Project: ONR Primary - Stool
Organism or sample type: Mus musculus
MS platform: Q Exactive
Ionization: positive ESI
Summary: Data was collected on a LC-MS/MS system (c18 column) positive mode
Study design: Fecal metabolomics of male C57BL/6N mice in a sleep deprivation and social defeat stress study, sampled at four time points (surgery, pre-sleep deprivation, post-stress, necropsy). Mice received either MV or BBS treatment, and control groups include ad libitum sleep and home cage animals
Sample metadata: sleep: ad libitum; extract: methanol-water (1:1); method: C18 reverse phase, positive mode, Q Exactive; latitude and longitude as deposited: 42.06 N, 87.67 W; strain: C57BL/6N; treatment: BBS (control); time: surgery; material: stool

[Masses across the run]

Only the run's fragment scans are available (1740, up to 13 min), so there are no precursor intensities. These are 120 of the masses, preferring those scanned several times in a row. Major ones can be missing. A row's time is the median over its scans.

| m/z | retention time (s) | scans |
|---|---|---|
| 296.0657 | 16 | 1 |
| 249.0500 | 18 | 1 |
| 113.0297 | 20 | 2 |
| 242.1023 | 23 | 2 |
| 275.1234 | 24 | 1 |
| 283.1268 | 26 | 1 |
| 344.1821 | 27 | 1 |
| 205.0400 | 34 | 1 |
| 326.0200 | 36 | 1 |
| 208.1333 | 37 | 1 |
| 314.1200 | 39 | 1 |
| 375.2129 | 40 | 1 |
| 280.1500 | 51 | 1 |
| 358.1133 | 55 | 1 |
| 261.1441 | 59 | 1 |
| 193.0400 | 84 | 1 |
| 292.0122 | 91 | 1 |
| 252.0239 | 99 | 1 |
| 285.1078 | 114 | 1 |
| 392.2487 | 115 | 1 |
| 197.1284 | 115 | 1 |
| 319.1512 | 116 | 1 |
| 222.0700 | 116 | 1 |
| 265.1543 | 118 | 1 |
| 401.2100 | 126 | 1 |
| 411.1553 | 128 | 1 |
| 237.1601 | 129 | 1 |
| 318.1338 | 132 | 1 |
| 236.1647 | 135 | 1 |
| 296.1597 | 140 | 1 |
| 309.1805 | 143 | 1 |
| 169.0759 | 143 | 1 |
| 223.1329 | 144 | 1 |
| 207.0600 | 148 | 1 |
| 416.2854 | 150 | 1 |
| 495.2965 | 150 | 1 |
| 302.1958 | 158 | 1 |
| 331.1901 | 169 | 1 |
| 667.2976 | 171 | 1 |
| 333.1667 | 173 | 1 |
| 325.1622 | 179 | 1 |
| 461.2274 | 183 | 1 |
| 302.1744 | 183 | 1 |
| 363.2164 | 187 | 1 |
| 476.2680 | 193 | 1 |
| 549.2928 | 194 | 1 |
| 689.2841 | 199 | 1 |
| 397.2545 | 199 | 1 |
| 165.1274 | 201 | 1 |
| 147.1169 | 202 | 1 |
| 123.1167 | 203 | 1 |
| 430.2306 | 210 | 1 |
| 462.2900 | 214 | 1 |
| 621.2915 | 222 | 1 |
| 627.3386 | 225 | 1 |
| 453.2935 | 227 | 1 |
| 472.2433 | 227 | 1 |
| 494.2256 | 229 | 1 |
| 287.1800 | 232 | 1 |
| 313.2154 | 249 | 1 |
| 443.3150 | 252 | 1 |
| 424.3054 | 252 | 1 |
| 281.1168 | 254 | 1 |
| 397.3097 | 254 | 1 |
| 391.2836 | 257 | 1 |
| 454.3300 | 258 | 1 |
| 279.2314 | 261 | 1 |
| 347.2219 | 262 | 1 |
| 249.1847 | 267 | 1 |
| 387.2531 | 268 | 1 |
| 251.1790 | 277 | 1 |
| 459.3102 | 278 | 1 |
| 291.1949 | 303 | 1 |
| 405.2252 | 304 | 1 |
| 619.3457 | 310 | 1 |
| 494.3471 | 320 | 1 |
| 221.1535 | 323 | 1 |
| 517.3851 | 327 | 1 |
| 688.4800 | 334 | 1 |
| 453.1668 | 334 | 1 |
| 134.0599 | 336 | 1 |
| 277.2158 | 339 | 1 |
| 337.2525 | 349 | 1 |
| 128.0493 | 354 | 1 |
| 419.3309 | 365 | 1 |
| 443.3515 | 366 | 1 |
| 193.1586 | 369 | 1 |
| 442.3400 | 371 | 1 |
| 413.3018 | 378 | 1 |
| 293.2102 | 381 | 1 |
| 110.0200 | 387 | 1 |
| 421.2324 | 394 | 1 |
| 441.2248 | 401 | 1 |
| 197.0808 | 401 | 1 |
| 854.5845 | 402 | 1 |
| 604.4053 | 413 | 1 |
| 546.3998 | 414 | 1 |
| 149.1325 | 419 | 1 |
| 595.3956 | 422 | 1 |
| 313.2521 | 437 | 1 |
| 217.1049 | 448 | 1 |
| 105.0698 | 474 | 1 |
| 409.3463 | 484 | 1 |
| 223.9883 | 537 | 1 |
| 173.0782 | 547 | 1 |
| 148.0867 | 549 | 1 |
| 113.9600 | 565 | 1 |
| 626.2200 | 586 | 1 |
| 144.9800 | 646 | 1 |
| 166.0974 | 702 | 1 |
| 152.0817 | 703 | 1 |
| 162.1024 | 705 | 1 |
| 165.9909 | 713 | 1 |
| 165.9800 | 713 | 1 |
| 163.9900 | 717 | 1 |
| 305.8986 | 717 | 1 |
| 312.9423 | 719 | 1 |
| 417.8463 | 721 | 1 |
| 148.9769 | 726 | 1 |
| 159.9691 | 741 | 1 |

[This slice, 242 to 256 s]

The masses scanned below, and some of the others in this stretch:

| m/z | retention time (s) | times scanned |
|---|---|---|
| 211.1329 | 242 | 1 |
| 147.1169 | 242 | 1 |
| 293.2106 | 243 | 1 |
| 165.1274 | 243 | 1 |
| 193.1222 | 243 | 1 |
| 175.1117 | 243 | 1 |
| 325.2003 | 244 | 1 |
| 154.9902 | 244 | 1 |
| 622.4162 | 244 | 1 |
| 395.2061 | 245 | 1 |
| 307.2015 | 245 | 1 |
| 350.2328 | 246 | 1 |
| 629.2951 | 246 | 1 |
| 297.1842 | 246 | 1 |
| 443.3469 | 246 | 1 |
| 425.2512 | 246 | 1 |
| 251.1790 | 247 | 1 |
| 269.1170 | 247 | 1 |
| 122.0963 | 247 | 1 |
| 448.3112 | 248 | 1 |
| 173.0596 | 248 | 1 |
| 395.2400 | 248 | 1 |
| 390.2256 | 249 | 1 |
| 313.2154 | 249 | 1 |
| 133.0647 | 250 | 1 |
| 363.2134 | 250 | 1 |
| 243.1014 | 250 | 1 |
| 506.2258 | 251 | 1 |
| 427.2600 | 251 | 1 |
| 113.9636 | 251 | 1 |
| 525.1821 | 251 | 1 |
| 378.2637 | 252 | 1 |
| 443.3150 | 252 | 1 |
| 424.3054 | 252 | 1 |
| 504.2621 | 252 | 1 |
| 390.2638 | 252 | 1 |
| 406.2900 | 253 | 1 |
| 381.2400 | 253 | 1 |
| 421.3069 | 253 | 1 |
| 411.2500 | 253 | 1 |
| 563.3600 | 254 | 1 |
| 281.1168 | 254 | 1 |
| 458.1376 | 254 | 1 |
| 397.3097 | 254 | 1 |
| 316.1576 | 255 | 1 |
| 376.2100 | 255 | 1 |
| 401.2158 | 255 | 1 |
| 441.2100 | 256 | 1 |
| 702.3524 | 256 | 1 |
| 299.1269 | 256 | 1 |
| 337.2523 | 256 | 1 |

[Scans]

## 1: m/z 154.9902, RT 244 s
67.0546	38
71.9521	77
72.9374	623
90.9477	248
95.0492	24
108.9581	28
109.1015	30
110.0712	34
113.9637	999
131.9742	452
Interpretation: Reads as inorganic or metal-containing ion.

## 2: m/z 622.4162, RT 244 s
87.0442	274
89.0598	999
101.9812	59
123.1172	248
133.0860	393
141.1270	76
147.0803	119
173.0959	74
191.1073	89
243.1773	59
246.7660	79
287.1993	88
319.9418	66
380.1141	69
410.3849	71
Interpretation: Low-mass fragments fit 133.0860 C6H13O3+, 123.1172 C9H15+, 89.0598 C4H9O2+, 87.0442 C4H7O2+. Possible markers: 133.0860 (polyethylene glycol unit), 89.0598 (polyethylene glycol unit).

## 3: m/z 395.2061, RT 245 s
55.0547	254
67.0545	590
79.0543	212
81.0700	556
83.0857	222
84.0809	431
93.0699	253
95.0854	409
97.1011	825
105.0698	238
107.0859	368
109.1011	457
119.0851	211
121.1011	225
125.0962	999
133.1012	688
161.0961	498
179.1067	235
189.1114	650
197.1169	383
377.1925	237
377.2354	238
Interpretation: Low-mass fragments fit 133.1012 C10H13+, 125.0962 C8H13O+, 121.1011 C9H13+, 119.0851 C9H11+, 109.1011 C8H13+, 107.0859 C8H11+, 105.0698 C8H9+, 97.1011 C7H13+, 95.0854 C7H11+, 93.0699 C7H9+, 84.0809 C5H10N+, 83.0857 C6H11+, 81.0700 C6H9+, 79.0543 C6H7+, 67.0545 C5H7+, 55.0547 C4H7+. Possible markers: 84.0809 (lysine or pipecolate immonium).

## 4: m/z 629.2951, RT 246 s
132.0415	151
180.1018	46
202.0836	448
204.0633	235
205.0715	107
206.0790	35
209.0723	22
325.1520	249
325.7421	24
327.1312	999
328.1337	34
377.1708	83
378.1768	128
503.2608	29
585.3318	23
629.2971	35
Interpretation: C33H42N4NaO7+; most likely C33H42N4O7 as [M+Na]+. No structure assigned.
Fragment ions: 629.2971 C33H42N4NaO7+ (precursor) | 378.1768 C17H27N2NaO6+• | 325.1520 C17H22N2NaO3+ | 204.0633 C9H11NNaO3+ | 202.0836 C10H13NNaO2+ | 180.1018 C10H14NO2+ | 132.0415 C6H7NNaO+

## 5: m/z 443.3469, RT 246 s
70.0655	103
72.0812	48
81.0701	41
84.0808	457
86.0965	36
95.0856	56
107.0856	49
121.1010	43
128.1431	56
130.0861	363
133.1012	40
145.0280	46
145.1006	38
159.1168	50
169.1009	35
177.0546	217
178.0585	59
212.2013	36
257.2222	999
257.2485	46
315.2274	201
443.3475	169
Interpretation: C24H47N2O5+; most likely C24H46N2O5 as [M+H]+. No structure assigned. Likely class: Carboxylic acids and derivatives. This scan alone may not settle the call.
Fragment ions: 443.3475 C24H47N2O5+ (precursor) | 315.2274 C16H31N2O4+ loss of C8H16O | 257.2485 C16H33O2+ loss of C8H14N2O3 | 257.2222 C14H29N2O2+ loss of C10H18O3 | 177.0546 C10H9O3+ | 159.1168 C12H15+ | 145.0280 C9H5O2+ | 133.1012 C10H13+ | 130.0861 C6H12NO2+ | 128.1431 C8H18N+ | 121.1010 C9H13+ | 107.0856 C8H11+ | 95.0856 C7H11+ | 84.0808 C5H10N+ | 81.0701 C6H9+ | 72.0812 C4H10N+ | 70.0655 C4H8N+

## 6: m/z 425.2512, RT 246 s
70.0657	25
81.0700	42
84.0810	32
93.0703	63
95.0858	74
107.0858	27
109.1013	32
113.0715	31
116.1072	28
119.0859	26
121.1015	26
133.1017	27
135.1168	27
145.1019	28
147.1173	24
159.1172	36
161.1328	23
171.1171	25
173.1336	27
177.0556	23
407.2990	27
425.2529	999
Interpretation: Low-mass fragments fit 171.1171 C13H15+, 161.1328 C12H17+, 159.1172 C12H15+, 147.1173 C11H15+, 135.1168 C10H15+, 133.1017 C10H13+, 121.1015 C9H13+, 119.0859 C9H11+, 116.1072 C6H14NO+, 113.0715 C5H9N2O+, 109.1013 C8H13+, 107.0858 C8H11+, 95.0858 C7H11+, 93.0703 C7H9+, 84.0810 C5H10N+, 81.0700 C6H9+, 70.0657 C4H8N+. Possible markers: 84.0810 (lysine or pipecolate immonium), 70.0657 (proline immonium).

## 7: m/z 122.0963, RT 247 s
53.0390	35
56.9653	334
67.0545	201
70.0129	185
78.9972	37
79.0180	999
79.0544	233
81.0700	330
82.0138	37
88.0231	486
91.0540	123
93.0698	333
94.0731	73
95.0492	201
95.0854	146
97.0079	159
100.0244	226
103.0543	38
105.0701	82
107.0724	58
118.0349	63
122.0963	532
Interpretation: Composition C8H12N+; not identified further.

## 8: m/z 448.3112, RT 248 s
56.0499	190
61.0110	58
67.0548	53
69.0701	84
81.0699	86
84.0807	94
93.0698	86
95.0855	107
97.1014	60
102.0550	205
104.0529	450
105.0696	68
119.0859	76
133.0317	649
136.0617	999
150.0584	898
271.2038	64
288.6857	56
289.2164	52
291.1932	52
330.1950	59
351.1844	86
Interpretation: Low-mass fragments fit 136.0617 C5H6N5+, 119.0859 C9H11+, 105.0696 C8H9+, 102.0550 C4H8NO2+, 97.1014 C7H13+, 95.0855 C7H11+, 93.0698 C7H9+, 84.0807 C5H10N+, 81.0699 C6H9+, 69.0701 C5H9+, 67.0548 C5H7+, 56.0499 C3H6N+. Possible markers: 136.0617 (protonated adenine).

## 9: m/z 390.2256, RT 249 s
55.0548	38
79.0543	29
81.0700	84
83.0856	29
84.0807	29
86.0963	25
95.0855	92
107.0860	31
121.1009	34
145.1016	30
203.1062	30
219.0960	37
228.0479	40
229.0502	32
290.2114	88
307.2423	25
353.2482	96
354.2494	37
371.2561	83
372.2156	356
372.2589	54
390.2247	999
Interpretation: Ion formula probably C20H33NNaO5+.
Fragment ions: 390.2247 C20H33NNaO5+ (precursor) | 372.2156 C20H31NNaO4+ loss of H2O | 290.2114 C18H28NO2+ loss of C2H5NaO3 | 203.1062 C13H15O2+ | 145.1016 C11H13+ | 121.1009 C9H13+ | 107.0860 C8H11+ | 95.0855 C7H11+ | 86.0963 C5H12N+ | 84.0807 C5H10N+ | 83.0856 C6H11+ | 81.0700 C6H9+ | 79.0543 C6H7+ | 55.0548 C4H7+

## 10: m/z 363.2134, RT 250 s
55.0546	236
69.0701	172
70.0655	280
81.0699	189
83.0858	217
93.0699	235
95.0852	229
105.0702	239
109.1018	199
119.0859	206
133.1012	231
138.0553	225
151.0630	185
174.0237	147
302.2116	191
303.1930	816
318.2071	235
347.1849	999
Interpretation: Precursor loses C2H4O2 to 303.1930. Low-mass fragments fit 138.0553 C7H8NO2+, 133.1012 C10H13+, 119.0859 C9H11+, 109.1018 C8H13+, 105.0702 C8H9+, 95.0852 C7H11+, 93.0699 C7H9+, 83.0858 C6H11+, 81.0699 C6H9+, 70.0655 C4H8N+, 69.0701 C5H9+, 55.0546 C4H7+. Possible markers: 70.0655 (proline immonium).

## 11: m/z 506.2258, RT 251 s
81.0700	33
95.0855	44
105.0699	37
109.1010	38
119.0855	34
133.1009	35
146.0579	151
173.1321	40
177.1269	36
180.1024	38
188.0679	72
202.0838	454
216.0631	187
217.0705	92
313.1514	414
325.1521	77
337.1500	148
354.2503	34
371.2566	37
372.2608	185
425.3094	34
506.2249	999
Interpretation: C26H33N3NaO6+; most likely C26H33N3O6 as [M+Na]+. No structure assigned.
Fragment ions: 506.2249 C26H33N3NaO6+ (precursor) | 337.1500 C15H24NNaO6+• | 325.1521 C17H22N2NaO3+ loss of C9H11NO3 | 313.1514 C16H22N2NaO3+ loss of C10H11NO3 | 217.0705 C9H13O6+ | 216.0631 C10H11NNaO3+ | 202.0838 C10H13NNaO2+ | 188.0679 C9H11NNaO2+ | 180.1024 C10H14NO2+ | 177.1269 C12H17O+ | 173.1321 C13H17+ | 146.0579 C7H9NNaO+ | 133.1009 C10H13+ | 119.0855 C9H11+ | 109.1010 C8H13+ | 105.0699 C8H9+ | 95.0855 C7H11+ | 81.0700 C6H9+

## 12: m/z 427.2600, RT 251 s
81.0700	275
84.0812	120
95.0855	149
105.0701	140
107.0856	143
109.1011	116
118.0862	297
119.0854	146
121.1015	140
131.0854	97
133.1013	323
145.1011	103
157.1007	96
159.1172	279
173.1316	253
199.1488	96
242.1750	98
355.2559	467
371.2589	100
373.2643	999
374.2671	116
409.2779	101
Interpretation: Low-mass fragments fit 159.1172 C12H15+, 157.1007 C12H13+, 145.1011 C11H13+, 133.1013 C10H13+, 131.0854 C10H11+, 121.1015 C9H13+, 119.0854 C9H11+, 118.0862 C5H12NO2+, 109.1011 C8H13+, 107.0856 C8H11+, 105.0701 C8H9+, 95.0855 C7H11+, 84.0812 C5H10N+, 81.0700 C6H9+.

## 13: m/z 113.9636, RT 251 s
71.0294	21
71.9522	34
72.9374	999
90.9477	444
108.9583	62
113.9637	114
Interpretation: Reads as iron adduct ion (FeC2H4NO+).

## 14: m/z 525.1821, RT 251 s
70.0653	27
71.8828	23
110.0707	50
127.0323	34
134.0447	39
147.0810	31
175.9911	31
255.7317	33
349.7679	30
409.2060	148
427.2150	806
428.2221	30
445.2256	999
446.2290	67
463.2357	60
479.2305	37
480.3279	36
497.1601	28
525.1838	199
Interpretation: Precursor loses SO3 to 445.2256. Low-mass fragments fit 110.0707 C5H8N3+.

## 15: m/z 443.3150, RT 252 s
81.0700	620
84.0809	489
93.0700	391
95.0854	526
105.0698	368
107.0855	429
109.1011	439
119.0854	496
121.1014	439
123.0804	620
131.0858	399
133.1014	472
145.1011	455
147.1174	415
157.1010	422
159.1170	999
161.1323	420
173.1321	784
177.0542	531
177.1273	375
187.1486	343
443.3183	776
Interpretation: Low-mass fragments fit 173.1321 C13H17+, 161.1323 C12H17+, 159.1170 C12H15+, 157.1010 C12H13+, 147.1174 C11H15+, 145.1011 C11H13+, 133.1014 C10H13+, 131.0858 C10H11+, 123.0804 C8H11O+, 121.1014 C9H13+, 119.0854 C9H11+, 109.1011 C8H13+, 107.0855 C8H11+, 105.0698 C8H9+, 95.0854 C7H11+, 93.0700 C7H9+, 84.0809 C5H10N+, 81.0700 C6H9+. Possible markers: 84.0809 (lysine or pipecolate immonium).

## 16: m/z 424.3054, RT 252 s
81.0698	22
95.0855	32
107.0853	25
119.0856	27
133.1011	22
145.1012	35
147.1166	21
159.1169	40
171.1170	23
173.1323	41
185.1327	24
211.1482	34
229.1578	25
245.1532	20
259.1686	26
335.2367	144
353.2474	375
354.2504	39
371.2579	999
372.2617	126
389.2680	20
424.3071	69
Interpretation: [M+NH4]+ of C24H38O5; probably 3-Dehydrocholic acid, CC(CCC(=O)O)C1CCC2C3C(O)CC4CC(=O)CCC4(C)C3CC(O)C12C or a near isomer. Likely class: Steroids and steroid derivatives.
Ranked candidates for C24H38O5 [M+NH4]+: 3-Dehydrocholic acid, CC(CCC(=O)O)C1CCC2C3C(O)CC4CC(=O)CCC4(C)C3CC(O)C12C, p=0.39 | other, p=0.61
Fragment ions: 424.3071 C24H42NO5+ (precursor) | 371.2579 C24H35O3+ loss of 2 H2O + NH3 | 353.2474 C24H33O2+ | 335.2367 C24H31O+ | 173.1323 C13H17+ | 159.1169 C12H15+

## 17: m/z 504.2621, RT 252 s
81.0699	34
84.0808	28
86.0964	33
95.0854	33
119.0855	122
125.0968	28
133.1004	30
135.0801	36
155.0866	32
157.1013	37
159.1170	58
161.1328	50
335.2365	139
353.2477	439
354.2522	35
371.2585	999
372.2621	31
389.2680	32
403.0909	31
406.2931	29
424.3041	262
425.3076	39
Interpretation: Ion formula probably C24H42NO8S+.

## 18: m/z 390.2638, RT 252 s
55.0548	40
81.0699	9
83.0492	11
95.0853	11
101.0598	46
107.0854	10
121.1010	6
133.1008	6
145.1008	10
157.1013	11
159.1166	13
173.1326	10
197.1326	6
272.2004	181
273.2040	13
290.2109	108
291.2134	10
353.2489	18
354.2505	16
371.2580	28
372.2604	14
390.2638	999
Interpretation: Ion formula probably C23H36NO4+.
Fragment ions: 390.2638 C23H36NO4+ (precursor) | 290.2109 C18H28NO2+ loss of C5H8O2 | 272.2004 C18H26NO+ loss of C5H10O3 | 173.1326 C13H17+ | 159.1166 C12H15+ | 157.1013 C12H13+ | 145.1008 C11H13+ | 107.0854 C8H11+ | 101.0598 C5H9O2+ | 95.0853 C7H11+ | 83.0492 C5H7O+ | 81.0699 C6H9+ | 55.0548 C4H7+

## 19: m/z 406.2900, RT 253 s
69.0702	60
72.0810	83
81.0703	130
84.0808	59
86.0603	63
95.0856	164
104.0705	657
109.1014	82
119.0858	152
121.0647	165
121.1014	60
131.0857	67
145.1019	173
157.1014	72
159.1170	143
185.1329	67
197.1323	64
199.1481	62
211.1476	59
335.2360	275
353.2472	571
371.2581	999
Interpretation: Low-mass fragments fit 159.1170 C12H15+, 157.1014 C12H13+, 131.0857 C10H11+, 121.1014 C9H13+, 121.0647 C8H9O+, 119.0858 C9H11+, 109.1014 C8H13+, 104.0705 C4H10NO2+, 95.0856 C7H11+, 86.0603 C4H8NO+, 84.0808 C5H10N+, 81.0703 C6H9+, 72.0810 C4H10N+, 69.0702 C5H9+.

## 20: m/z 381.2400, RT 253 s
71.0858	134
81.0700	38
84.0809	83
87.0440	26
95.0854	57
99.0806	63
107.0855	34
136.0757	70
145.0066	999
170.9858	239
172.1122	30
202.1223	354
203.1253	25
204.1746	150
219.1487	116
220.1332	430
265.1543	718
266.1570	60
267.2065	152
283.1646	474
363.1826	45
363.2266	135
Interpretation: Ion formula probably C23H34NaO3+. This ion alone may not settle the call.

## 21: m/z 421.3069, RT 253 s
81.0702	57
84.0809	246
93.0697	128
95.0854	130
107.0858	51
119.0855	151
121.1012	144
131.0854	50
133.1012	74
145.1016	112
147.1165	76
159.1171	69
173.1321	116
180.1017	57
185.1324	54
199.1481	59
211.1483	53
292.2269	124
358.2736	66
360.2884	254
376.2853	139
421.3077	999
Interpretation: Ion formula probably C24H41N2O4+. This scan alone may not settle the call.
Fragment ions: 421.3077 C24H41N2O4+ (precursor) | 376.2853 C23H38NO3+ loss of CH3NO | 360.2884 C23H38NO2+ loss of CH3NO2 | 358.2736 C23H36NO2+ loss of CH5NO2 | 292.2269 C18H30NO2+ loss of C6H11NO2 | 211.1483 C16H19+ | 199.1481 C15H19+ | 185.1324 C14H17+ | 180.1017 C10H14NO2+ | 173.1321 C13H17+ | 159.1171 C12H15+ | 147.1165 C11H15+ | 145.1016 C11H13+ | 133.1012 C10H13+ | 131.0854 C10H11+ | 121.1012 C9H13+ | 119.0855 C9H11+ | 107.0858 C8H11+ | 95.0854 C7H11+ | 93.0697 C7H9+ | 84.0809 C5H10N+ | 81.0702 C6H9+

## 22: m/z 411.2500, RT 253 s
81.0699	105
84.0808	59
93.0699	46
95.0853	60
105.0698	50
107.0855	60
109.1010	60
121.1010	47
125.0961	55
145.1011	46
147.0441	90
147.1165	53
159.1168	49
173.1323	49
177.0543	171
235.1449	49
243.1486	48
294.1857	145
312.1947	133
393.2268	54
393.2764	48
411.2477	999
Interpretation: Low-mass fragments fit 173.1323 C13H17+, 159.1168 C12H15+, 147.1165 C11H15+, 145.1011 C11H13+, 125.0961 C8H13O+, 121.1010 C9H13+, 109.1010 C8H13+, 107.0855 C8H11+, 105.0698 C8H9+, 95.0853 C7H11+, 93.0699 C7H9+, 84.0808 C5H10N+, 81.0699 C6H9+. Possible markers: 84.0808 (lysine or pipecolate immonium).

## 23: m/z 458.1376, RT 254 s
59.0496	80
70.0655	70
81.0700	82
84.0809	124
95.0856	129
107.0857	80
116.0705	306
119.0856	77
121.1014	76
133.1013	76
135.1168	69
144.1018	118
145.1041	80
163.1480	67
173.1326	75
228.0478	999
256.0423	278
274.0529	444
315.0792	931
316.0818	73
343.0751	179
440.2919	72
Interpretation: Ion formula probably C22H24N3O6S+. Likely class: Carboxylic acids and derivatives.
Ranked candidates for C22H23N3O6S [M+H]+: O=C(NC(CO)C(=O)N1CCCC1C(=O)O)C1CSC(c2ccc3ccccc3c2O)=N1 (in silico), p=0.16 | other, p=0.84
Fragment ions: 343.0751 C17H15N2O4S+ loss of C5H9NO2 | 315.0792 C16H15N2O3S+ loss of C6H9NO3 | 274.0529 C14H12NO3S+ loss of C8H12N2O3 | 256.0423 C14H10NO2S+ | 228.0478 C13H10NOS+ | 173.1326 C13H17+ | 163.1480 C12H19+ | 145.1041 C8H17S+ | 144.1018 C7H14NO2+ | 135.1168 C10H15+ | 133.1013 C10H13+ | 121.1014 C9H13+ | 119.0856 C9H11+ | 116.0705 C5H10NO2+ | 107.0857 C8H11+ | 95.0856 C7H11+ | 84.0809 C5H10N+ | 81.0700 C6H9+ | 70.0655 C4H8N+ | 59.0496 C3H7O+

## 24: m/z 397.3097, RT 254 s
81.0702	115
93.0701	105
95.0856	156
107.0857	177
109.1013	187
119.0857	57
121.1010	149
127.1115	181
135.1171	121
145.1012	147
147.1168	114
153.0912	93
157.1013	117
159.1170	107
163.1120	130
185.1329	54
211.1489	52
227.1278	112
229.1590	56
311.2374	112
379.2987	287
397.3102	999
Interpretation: Precursor loses H2O to 379.2987. Low-mass fragments fit 163.1120 C11H15O+, 159.1170 C12H15+, 157.1013 C12H13+, 153.0912 C9H13O2+, 147.1168 C11H15+, 145.1012 C11H13+, 135.1171 C10H15+, 127.1115 C8H15O+, 121.1010 C9H13+, 119.0857 C9H11+, 109.1013 C8H13+, 107.0857 C8H11+, 95.0856 C7H11+, 93.0701 C7H9+, 81.0702 C6H9+.

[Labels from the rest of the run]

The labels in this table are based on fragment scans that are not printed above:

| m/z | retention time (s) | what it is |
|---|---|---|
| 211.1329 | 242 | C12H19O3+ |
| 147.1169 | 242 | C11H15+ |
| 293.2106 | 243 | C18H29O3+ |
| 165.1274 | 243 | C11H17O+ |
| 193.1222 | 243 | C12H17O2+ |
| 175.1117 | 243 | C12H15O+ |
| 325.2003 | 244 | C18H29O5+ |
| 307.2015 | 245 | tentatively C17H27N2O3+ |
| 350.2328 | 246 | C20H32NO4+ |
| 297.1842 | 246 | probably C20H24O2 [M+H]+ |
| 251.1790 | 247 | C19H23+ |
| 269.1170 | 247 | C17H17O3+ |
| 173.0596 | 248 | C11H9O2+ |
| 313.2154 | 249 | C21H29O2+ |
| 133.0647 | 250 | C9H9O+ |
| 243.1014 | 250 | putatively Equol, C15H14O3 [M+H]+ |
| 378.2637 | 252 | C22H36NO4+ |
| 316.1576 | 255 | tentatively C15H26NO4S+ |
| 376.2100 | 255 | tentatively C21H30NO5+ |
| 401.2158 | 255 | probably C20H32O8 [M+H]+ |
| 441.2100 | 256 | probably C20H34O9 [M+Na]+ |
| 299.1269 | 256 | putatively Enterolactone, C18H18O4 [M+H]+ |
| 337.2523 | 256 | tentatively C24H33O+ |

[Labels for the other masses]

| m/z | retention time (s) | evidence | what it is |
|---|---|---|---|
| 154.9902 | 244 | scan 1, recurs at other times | probably an inorganic or metal-containing ion (perhaps background, or a peak's tail) |
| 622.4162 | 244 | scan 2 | not assigned |
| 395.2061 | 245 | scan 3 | not assigned |
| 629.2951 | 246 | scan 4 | probably C33H42N4O7 [M+Na]+ |
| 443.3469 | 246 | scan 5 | probably C24H46N2O5 [M+H]+ |
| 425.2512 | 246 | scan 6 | not assigned |
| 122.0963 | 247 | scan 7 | probably C8H12N+ |
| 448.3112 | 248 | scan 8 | not assigned |
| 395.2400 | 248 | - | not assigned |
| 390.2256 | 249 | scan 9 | tentatively C20H33NNaO5+ |
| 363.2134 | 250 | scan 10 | not assigned |
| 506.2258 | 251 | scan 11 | probably C26H33N3O6 [M+Na]+ |
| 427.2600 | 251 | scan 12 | not assigned |
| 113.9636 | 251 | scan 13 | probably an iron adduct ion |
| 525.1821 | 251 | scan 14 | not assigned |
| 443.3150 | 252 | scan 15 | not assigned |
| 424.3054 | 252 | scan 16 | likely 3-Dehydrocholic acid or an isomer, C24H38O5 [M+NH4]+ |
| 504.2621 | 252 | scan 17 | tentatively C24H42NO8S+ |
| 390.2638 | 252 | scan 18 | tentatively C23H36NO4+ |
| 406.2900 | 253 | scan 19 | not assigned |
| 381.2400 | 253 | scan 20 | tentatively C23H34NaO3+ |
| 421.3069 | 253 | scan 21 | tentatively C24H41N2O4+ |
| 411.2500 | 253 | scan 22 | not assigned |
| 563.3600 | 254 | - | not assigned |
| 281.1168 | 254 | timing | probably [M+H-H2O]+ of the molecule that gives 299.1269 (putatively Enterolactone) |
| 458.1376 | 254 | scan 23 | tentatively C22H24N3O6S+ |
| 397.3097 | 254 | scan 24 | not assigned |
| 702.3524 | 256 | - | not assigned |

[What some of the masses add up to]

- At 256 s, 2 masses probably come from one molecule, putatively Enterolactone (C18H18O4): 299.1269 [M+H]+ and 281.1168 [M+H-H2O]+.